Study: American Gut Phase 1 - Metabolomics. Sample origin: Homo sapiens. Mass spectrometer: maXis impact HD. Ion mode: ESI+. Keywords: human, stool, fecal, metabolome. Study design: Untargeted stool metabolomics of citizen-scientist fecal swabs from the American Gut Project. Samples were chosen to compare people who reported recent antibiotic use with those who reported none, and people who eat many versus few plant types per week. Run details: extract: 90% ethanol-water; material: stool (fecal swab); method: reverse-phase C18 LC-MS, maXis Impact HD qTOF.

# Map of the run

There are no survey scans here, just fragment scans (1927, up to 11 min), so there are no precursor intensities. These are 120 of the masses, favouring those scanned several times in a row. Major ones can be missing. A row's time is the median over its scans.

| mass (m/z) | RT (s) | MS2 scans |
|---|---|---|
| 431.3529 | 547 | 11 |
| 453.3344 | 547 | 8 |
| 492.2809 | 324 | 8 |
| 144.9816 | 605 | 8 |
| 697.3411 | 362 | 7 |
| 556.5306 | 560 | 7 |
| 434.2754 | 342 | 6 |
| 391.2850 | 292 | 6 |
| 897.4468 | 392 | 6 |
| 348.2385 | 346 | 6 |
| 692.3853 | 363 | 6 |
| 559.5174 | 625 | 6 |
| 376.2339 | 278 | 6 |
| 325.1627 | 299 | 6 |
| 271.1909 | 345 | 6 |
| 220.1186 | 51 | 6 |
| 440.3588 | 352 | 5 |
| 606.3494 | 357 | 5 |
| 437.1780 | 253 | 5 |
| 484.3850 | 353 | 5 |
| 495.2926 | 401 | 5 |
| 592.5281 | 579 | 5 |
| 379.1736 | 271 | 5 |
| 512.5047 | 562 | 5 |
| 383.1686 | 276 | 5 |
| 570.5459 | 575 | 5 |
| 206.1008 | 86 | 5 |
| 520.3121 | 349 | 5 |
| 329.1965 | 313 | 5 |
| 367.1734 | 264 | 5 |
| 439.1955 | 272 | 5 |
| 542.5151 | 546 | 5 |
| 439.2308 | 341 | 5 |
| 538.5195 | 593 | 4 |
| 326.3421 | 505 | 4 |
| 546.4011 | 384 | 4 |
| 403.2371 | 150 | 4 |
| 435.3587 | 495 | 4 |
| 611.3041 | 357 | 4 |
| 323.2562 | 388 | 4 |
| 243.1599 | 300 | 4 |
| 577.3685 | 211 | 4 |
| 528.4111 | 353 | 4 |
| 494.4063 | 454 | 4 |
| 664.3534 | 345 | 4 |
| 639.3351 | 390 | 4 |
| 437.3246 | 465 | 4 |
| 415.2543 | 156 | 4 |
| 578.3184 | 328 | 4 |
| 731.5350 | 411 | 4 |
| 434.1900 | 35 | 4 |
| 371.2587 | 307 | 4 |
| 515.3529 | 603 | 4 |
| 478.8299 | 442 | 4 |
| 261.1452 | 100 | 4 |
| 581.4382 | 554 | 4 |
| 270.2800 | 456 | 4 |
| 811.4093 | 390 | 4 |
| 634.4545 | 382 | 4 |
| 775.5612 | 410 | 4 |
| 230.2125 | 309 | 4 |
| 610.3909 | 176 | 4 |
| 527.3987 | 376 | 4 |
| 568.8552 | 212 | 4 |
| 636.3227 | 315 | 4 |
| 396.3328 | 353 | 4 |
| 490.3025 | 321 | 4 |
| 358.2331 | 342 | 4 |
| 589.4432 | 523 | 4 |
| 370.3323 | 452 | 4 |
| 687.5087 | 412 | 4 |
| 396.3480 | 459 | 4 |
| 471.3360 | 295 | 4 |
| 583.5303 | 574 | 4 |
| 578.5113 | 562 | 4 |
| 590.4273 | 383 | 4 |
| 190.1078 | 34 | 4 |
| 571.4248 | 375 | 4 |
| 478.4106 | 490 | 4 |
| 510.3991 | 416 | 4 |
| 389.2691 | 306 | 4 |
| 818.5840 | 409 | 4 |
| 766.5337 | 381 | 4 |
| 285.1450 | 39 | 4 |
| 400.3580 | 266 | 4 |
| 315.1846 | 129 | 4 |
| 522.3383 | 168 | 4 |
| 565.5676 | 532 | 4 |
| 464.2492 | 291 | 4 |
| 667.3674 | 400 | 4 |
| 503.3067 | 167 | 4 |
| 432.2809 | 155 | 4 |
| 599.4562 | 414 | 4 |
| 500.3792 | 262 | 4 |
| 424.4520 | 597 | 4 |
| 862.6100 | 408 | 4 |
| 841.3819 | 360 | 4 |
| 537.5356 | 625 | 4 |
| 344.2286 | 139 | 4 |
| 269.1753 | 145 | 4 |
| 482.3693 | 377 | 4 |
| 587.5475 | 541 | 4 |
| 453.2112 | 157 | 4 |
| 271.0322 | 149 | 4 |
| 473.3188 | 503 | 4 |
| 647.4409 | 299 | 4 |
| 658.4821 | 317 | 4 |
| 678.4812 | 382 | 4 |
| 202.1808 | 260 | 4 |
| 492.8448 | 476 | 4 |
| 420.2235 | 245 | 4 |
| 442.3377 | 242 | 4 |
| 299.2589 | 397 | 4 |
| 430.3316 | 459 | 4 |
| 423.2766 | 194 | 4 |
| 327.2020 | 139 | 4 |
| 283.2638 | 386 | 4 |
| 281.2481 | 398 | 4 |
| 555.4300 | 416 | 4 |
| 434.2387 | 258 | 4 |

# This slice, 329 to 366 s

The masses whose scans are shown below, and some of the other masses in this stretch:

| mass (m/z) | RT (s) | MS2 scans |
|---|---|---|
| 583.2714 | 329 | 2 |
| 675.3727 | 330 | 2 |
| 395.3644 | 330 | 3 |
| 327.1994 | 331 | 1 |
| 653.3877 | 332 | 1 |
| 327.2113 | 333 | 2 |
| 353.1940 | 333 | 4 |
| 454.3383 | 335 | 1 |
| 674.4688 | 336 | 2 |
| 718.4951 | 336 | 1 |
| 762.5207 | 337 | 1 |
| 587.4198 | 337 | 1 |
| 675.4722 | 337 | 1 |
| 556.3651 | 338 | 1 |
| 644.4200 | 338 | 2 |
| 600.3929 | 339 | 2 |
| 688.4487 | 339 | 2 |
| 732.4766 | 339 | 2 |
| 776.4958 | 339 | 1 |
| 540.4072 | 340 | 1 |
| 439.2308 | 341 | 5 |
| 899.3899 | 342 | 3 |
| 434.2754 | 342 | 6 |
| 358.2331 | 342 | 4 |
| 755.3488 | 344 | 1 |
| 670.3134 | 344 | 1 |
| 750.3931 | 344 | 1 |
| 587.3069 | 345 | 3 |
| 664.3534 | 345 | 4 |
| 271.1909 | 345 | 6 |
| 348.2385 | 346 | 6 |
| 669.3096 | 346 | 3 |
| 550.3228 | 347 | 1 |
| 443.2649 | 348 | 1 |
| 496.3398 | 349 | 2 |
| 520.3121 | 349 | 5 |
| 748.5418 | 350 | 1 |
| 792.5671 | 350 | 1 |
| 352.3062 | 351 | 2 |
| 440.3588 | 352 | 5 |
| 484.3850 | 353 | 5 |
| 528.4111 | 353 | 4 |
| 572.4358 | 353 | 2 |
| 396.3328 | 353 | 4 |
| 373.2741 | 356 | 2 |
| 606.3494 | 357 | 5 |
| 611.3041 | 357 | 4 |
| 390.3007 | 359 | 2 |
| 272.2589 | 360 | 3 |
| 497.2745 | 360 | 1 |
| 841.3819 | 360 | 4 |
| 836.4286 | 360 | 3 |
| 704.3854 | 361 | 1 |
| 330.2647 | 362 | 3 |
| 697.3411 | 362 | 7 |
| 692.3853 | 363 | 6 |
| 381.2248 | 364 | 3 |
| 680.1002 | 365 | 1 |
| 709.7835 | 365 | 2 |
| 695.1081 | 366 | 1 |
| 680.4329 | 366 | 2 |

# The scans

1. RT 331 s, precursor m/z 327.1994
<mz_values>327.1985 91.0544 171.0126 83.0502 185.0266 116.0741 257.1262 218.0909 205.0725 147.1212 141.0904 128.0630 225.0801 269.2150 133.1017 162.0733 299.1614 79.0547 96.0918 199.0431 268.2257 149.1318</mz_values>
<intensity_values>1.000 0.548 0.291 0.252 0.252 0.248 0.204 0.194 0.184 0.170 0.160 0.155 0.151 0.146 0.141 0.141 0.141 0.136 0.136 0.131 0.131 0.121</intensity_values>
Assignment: Best ion formula, uncertain: C18H31O3S+.

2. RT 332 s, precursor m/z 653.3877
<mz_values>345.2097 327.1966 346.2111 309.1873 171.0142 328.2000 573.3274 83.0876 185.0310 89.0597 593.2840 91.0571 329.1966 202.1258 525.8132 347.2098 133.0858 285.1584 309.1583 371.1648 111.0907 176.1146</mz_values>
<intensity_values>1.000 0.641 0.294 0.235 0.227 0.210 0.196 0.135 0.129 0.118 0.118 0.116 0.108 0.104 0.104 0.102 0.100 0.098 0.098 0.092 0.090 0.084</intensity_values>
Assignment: Best ion formula, uncertain: C35H57O11+. This scan alone may not settle the call.

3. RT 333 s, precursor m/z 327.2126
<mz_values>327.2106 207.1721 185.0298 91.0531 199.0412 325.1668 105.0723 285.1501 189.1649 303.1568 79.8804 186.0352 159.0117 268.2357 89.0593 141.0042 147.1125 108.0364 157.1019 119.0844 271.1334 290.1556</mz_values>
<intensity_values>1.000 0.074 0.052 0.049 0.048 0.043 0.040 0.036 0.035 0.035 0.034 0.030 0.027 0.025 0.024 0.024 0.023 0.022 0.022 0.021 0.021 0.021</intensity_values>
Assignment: By mass alone: 157.1019 C12H13+, 147.1125 C6H15N2O2+, 119.0844 C9H11+, 89.0593 C4H9O2+. Commonly read as 89.0593 (polyethylene glycol unit), though other structures fit.

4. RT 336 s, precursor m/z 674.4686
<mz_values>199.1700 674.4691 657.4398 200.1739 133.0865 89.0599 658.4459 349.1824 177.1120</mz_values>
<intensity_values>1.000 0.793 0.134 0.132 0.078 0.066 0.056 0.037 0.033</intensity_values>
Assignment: [M+NH4]+ of C32H64O13, probably CCCCCCCCCC(=O)OCCOCCOCCOCCOCCOCCOCCOCCOCCOCCOCCO. Class: Fatty Acyls.
Annotated peaks:
- 674.4691: precursor
- 657.4398: C32H65O13+ (NH3 lost)
- 199.1700: C12H23O2+ from *CCOC(=O)CCCCCCCCC
- 89.0599: C4H9O2+ from *CCOCCO
Ranked candidates for C32H64O13 [M+NH4]+:
- CCCCCCCCCC(=O)OCCOCCOCCOCCOCCOCCOCCOCCOCCOCCOCCO (0.76)
- not listed (0.24)

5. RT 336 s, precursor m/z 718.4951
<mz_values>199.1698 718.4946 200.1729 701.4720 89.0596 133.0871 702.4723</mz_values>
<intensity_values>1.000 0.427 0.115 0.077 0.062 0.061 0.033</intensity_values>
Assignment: [M+NH4]+ of C34H68O14; best candidate, uncertain: CCCCCCCCCC(=O)OCCOCCOCCOCCOCCOCCOCCOCCOCCOCCOCCOCCO. Class: Fatty Acyls.
Annotated peaks:
- 718.4946: precursor
- 199.1698: C12H23O2+
- 89.0596: C4H9O2+
Ranked candidates for C34H68O14 [M+NH4]+:
- CCCCCCCCCC(=O)OCCOCCOCCOCCOCCOCCOCCOCCOCCOCCOCCOCCO (0.63)
- not listed (0.37)

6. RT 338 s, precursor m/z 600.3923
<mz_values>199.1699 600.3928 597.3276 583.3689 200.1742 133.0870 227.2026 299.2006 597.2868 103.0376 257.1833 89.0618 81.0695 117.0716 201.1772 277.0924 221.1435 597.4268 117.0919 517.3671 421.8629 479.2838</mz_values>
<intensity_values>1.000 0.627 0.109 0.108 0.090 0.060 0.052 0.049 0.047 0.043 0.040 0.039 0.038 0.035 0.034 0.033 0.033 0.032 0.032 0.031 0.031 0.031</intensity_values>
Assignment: Best ion formula, uncertain: C28H58NO12+. This scan alone may not settle the call.
Annotated peaks:
- 600.3928: precursor
- 583.3689: C28H55O12+ (NH3 lost)
- 299.2006: C20H27O2+
- 199.1699: C12H23O2+

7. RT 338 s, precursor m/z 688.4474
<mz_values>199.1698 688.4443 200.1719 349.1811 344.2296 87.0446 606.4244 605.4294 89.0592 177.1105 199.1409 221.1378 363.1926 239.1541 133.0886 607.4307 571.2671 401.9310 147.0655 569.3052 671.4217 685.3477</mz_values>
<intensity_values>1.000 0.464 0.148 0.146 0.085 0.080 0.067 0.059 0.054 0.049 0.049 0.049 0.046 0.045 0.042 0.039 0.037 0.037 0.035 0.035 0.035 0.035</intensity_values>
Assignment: [M+NH4]+ of C32H62O14; best candidate, uncertain: CCCCCCCCCC(=O)OCCOCCOCCOCCOCCOCCOCCOCCOCCOCCOCC(=O)O.
Annotated peaks:
- 688.4443: precursor
- 363.1926: C24H27O3+
- 221.1378: C10H21O5+
- 199.1698: C12H23O2+
- 89.0592: C4H9O2+
- 87.0446: C4H7O2+
Ranked candidates for C32H62O14 [M+NH4]+:
- CCCCCCCCCC(=O)OCCOCCOCCOCCOCCOCCOCCOCCOCCOCCOCC(=O)O (0.70)
- not listed (0.30)

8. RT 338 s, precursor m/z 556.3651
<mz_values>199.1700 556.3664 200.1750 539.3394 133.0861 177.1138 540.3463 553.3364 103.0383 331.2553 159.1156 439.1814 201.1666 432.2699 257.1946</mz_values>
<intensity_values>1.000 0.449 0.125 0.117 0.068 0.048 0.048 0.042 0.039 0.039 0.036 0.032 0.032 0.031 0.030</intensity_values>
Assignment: [M+NH4]+ of C26H50O11, probably CCCCCCCCCC(=O)OCCOCCOCCOCCOCCOCCOCCOCC(=O)O. Class: Carboxylic acids and derivatives.
Annotated peaks:
- 556.3664: precursor
- 539.3394: C26H51O11+ (NH3 lost)
- 199.1700: C12H23O2+ from *CCOC(=O)CCCCCCCCC
Ranked candidates for C26H50O11 [M+NH4]+:
- CCCCCCCCCC(=O)OCCOCCOCCOCCOCCOCCOCCOCC(=O)O (0.73)
- not listed (0.27)

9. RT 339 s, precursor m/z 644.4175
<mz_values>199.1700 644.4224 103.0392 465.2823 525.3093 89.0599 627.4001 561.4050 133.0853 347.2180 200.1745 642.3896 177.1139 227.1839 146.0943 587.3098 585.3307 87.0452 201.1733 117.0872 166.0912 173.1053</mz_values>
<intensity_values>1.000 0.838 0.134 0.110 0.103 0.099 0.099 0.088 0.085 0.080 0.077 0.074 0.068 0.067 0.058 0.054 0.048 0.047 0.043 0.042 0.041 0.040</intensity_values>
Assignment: Best ion formula, uncertain: C30H62NO13+. This scan alone may not settle the call.
Annotated peaks:
- 644.4224: precursor
- 199.1700: C12H23O2+
- 103.0392: C4H7O3+
- 89.0599: C4H9O2+

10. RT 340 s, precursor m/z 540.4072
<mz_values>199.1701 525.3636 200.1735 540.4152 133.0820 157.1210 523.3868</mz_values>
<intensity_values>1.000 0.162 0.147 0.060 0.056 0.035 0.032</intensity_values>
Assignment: Best ion formula, uncertain: C27H58NO9+. This scan alone may not settle the call.
Annotated peaks:
- 540.4152: precursor
- 199.1701: C12H23O2+
Ranked candidates for C27H54O9 [M+NH4]+:
- CCCCCCCCCC(=O)OCCOCCOCCOCCOCCOCCOCCOC(C)C (0.45)
- not listed (0.55)

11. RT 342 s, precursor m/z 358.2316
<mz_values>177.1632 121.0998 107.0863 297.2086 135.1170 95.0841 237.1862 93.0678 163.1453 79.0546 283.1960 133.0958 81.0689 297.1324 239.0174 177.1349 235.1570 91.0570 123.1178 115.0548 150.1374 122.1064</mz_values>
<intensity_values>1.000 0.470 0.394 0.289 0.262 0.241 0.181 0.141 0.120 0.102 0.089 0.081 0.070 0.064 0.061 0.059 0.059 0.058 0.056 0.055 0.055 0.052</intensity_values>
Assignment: Best ion formula, uncertain: C21H32N3S+.
Annotated peaks:
- 177.1632: C13H21+
- 135.1170: C10H15+
- 115.0548: C9H7+
- 107.0863: C8H11+
- 91.0570: C4H11S+
- 81.0689: C6H9+
- 79.0546: C6H7+
Ranked candidates for C21H31N3S [M+H]+:
- CC(C=CC1=C(C)CCCC1(C)C)=CC=CC(C)=CC=NNC(N)=S (0.20)
- not listed (0.80)

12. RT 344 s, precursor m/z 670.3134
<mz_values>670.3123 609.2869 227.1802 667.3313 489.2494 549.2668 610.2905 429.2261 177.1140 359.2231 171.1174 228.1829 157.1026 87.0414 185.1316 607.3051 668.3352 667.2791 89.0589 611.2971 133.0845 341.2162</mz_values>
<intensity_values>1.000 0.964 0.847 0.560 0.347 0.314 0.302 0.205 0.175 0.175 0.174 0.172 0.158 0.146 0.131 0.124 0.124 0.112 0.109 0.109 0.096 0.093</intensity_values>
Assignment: Best ion formula, uncertain: C31H50NaO14+. The selected precursor is its M+1 isotope peak.

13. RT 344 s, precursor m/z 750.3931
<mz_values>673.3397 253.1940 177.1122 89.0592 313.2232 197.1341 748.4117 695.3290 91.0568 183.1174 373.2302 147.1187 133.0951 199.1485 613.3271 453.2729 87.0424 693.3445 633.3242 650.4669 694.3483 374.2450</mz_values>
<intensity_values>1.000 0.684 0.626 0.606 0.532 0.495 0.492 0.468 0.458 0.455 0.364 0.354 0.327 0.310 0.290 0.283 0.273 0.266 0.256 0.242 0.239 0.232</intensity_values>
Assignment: Best ion formula, uncertain: C35H60NO16+. This scan alone may not settle the call.

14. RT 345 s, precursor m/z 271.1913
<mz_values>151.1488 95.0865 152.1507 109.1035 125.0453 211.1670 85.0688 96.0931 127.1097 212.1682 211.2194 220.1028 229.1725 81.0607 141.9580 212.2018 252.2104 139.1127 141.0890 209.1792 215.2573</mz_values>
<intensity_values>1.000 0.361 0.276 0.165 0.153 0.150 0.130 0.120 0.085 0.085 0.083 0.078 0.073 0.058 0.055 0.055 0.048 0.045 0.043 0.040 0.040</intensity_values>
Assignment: Best ion formula, uncertain: C15H27O4+. This scan alone may not settle the call.

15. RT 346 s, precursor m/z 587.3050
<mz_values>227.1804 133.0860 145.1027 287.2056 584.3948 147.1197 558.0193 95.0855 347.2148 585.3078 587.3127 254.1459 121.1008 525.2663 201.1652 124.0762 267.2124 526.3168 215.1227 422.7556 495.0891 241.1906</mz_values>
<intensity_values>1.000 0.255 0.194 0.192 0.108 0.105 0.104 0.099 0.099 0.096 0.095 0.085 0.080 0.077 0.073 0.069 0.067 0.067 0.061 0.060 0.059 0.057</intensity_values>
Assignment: Best ion formula, uncertain: C29H47O12+. This scan alone may not settle the call.
Annotated peaks:
- 525.2663: C27H41O10+ (C2H6O2 lost)
- 227.1804: C17H23+
- 121.1008: C9H13+
- 95.0855: C7H11+

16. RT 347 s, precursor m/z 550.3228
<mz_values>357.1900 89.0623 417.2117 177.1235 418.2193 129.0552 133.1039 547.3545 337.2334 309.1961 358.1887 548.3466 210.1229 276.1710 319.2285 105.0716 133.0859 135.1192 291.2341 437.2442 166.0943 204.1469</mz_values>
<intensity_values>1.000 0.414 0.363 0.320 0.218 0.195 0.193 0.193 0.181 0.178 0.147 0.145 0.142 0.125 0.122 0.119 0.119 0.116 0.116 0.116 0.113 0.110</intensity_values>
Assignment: Best ion formula, uncertain: C26H48NO11+. This spectrum alone may not be enough to confirm it.

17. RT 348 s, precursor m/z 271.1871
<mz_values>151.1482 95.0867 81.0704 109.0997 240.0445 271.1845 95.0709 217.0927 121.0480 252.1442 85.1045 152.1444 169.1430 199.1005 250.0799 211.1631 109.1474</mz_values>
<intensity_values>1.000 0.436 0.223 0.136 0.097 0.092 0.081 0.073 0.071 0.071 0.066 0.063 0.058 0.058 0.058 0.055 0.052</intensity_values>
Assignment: Best ion formula, uncertain: C13H28NaO4+. Possibly formed in the source.
Annotated peaks:
- 271.1845: precursor
- 151.1482: C11H19+
- 81.0704: C6H9+

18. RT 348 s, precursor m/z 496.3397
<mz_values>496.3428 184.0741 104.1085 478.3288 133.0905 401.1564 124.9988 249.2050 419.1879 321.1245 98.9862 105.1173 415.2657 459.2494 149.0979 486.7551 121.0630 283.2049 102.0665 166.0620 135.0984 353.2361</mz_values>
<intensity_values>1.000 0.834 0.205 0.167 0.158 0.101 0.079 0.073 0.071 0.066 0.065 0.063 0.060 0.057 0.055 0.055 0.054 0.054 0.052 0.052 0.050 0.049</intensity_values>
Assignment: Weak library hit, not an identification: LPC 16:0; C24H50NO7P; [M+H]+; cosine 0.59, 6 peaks. Precursor loses H2O to 478.3288.

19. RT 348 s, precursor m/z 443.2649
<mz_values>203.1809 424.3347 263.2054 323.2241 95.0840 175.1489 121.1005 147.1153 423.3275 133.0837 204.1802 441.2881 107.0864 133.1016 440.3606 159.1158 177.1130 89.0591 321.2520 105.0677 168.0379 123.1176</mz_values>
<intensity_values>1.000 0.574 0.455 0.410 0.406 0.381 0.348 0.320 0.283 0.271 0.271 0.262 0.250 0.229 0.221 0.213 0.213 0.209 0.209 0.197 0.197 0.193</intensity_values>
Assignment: Best ion formula, uncertain: C23H39O8+. This scan alone may not settle the call.

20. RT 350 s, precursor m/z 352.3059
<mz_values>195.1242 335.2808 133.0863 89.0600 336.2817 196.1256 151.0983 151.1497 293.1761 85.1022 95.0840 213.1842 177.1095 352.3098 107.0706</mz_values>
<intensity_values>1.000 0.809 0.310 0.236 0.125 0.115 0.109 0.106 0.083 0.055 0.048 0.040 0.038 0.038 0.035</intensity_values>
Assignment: Best ion formula, uncertain: C18H42NO5+. This scan alone may not settle the call.

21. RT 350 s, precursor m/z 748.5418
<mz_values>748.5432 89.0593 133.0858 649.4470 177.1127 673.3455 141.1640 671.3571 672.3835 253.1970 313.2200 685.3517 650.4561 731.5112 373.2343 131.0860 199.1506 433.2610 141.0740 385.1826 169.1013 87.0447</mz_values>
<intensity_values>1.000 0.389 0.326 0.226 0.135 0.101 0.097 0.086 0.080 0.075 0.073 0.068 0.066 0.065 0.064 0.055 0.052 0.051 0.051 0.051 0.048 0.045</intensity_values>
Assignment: Best ion formula, uncertain: C36H78NO14+.
Annotated peaks:
- 748.5432: precursor
- 731.5112: C36H75O14+ (NH3 lost)
- 649.4470: C34H65O11+
- 373.2343: C23H33O4+
- 169.1013: C13H13+
- 141.1640: C10H21+
- 131.0860: C10H11+
- 89.0593: C4H9O2+
- 87.0447: C4H7O2+
Ranked candidates for C36H74O14 [M+NH4]+:
- CCCCCCCCCCOCCOCCOCCOCCOCCOCCOCCOCCOCCOCCOCCOCCOCCO (0.19)
- not listed (0.81)

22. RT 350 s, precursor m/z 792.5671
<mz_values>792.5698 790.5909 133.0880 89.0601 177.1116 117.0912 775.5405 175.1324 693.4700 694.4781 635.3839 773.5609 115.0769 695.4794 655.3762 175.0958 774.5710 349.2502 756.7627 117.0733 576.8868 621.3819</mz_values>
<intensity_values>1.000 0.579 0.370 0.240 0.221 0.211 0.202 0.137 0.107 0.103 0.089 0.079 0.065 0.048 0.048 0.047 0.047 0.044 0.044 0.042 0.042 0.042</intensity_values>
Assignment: Best ion formula, uncertain: C38H82NO15+.
Annotated peaks:
- 792.5698: precursor
- 775.5405: C38H79O15+ (NH3 lost)
- 635.3839: C28H59O15+
- 349.2502: C25H33O+
- 175.1324: C9H19O3+
- 175.0958: C8H15O4+
- 117.0912: C6H13O2+
- 89.0601: C4H9O2+

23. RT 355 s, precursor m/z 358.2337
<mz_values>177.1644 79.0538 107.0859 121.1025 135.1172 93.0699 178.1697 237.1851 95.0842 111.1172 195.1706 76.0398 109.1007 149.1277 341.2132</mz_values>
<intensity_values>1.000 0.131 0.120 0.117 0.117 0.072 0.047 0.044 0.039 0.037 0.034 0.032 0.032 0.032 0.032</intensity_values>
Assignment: Ranked ion formulas (unconfirmed): C17H32N3O5+, score 0.24. By mass alone: 135.1172 C10H15+, 107.0859 C8H11+, 93.0699 C7H9+, 79.0538 C6H7+.

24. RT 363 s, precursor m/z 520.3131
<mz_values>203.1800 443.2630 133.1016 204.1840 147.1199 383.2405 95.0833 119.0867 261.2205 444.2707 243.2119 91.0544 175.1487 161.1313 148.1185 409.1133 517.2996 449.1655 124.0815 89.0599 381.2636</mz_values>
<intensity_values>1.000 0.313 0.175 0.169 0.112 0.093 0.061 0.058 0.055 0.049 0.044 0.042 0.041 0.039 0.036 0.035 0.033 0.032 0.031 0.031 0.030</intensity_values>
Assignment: Best ion formula, uncertain: C25H46NO10+.
Annotated peaks:
- 443.2630: C23H39O8+ (C2H7NO2 lost)
- 383.2405: C21H35O6+
- 261.2205: C18H29O+
- 203.1800: C15H23+
- 175.1487: C13H19+
- 91.0544: C7H7+

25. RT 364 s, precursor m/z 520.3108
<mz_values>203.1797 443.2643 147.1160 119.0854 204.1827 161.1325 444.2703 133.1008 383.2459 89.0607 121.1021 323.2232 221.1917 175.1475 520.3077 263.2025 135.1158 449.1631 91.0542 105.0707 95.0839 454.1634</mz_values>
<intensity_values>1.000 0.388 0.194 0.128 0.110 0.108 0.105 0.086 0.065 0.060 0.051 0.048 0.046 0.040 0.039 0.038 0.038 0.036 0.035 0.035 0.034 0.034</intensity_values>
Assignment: Ion formula C25H46NO10+; adduct and structure open. This scan alone may not settle the call.
Annotated peaks:
- 520.3077: precursor
- 443.2643: C23H39O8+ (C2H7NO2 lost)
- 203.1797: C15H23+
- 161.1325: C12H17+
- 147.1160: C11H15+
- 119.0854: C9H11+

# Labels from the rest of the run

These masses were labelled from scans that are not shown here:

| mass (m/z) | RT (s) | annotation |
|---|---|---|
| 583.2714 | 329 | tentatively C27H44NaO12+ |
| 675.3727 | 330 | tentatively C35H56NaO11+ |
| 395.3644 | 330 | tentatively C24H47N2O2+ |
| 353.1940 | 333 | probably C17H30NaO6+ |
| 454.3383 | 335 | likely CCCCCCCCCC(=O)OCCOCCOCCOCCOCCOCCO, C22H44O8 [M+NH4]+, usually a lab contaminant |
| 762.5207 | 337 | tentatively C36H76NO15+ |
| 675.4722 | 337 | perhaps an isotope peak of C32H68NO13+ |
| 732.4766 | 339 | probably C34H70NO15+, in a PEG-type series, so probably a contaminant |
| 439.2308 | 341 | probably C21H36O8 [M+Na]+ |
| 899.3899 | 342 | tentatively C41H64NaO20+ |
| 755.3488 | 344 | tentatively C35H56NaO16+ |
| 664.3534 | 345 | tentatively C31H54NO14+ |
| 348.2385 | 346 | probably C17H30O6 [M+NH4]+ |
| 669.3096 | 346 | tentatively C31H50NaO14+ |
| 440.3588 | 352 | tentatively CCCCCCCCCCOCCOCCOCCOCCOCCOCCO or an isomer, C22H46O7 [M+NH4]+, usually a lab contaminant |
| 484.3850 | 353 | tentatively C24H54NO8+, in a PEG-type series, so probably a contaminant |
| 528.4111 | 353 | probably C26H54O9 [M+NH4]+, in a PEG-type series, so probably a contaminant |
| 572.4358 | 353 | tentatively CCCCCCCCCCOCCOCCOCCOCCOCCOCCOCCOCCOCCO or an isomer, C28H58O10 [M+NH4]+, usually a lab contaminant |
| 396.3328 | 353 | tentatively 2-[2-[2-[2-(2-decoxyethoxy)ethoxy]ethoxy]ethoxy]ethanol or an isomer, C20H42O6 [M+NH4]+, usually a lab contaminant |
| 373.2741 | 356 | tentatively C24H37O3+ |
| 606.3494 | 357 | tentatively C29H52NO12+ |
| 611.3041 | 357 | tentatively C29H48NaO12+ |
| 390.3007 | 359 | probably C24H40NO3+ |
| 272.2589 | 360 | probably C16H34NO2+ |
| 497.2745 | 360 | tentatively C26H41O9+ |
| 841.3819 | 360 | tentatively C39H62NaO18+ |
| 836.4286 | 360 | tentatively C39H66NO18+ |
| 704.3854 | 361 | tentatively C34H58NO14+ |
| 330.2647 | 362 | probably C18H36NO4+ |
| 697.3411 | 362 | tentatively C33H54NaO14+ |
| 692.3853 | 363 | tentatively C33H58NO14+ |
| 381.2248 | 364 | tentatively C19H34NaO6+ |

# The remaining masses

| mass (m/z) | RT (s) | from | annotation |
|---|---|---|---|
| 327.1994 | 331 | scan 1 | tentatively C18H31O3S+ |
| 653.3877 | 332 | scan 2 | tentatively C35H57O11+ |
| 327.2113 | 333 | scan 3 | unknown |
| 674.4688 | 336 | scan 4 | likely CCCCCCCCCC(=O)OCCOCCOCCOCCOCCOCCOCCOCCOCCOCCOCCO, C32H64O13 [M+NH4]+, usually a lab contaminant |
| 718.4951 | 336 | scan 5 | tentatively CCCCCCCCCC(=O)OCCOCCOCCOCCOCCOCCOCCOCCOCCOCCOCCOCCO, C34H68O14 [M+NH4]+, usually a lab contaminant |
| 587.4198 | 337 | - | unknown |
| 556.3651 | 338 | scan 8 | likely CCCCCCCCCC(=O)OCCOCCOCCOCCOCCOCCOCCOCC(=O)O, C26H50O11 [M+NH4]+, usually a lab contaminant |
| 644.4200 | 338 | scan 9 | tentatively C30H62NO13+, in a PEG-type series, so probably a contaminant |
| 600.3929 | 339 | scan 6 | tentatively C28H58NO12+, in a PEG-type series, so probably a contaminant |
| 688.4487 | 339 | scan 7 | tentatively CCCCCCCCCC(=O)OCCOCCOCCOCCOCCOCCOCCOCCOCCOCCOCC(=O)O, C32H62O14 [M+NH4]+, usually a lab contaminant |
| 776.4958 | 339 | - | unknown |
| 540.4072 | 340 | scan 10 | tentatively C27H58NO9+ |
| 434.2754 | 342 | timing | probably [M+NH4]+ of the molecule that gives 439.2308 (C21H36O8) |
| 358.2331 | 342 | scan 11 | tentatively C21H32N3S+ |
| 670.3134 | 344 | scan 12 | perhaps an isotope peak of C31H50NaO14+ |
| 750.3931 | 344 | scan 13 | tentatively C35H60NO16+ |
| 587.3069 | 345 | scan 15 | tentatively C29H47O12+ |
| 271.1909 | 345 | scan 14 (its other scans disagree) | tentatively C15H27O4+ |
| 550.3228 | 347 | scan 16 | tentatively C26H48NO11+ |
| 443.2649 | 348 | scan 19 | tentatively C23H39O8+ |
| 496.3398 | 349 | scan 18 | unknown |
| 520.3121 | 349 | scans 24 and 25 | tentatively C25H46NO10+ |
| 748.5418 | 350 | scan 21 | tentatively C36H78NO14+ |
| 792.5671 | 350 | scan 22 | tentatively C38H82NO15+ |
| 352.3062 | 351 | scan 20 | tentatively C18H42NO5+, in a PEG-type series, so probably a contaminant |
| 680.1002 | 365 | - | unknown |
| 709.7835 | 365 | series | likely a PEG-type polymer or detergent, in a series with steps of C2H4O |
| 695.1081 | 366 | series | likely a PEG-type polymer or detergent, in a series with steps of C2H4O |
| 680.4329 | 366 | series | likely a PEG-type polymer or detergent, in a series with steps of C2H4O |

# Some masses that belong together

- At 341 s, 2 masses probably come from one molecule, C21H36O8: 439.2308 [M+Na]+ and 434.2754 [M+NH4]+.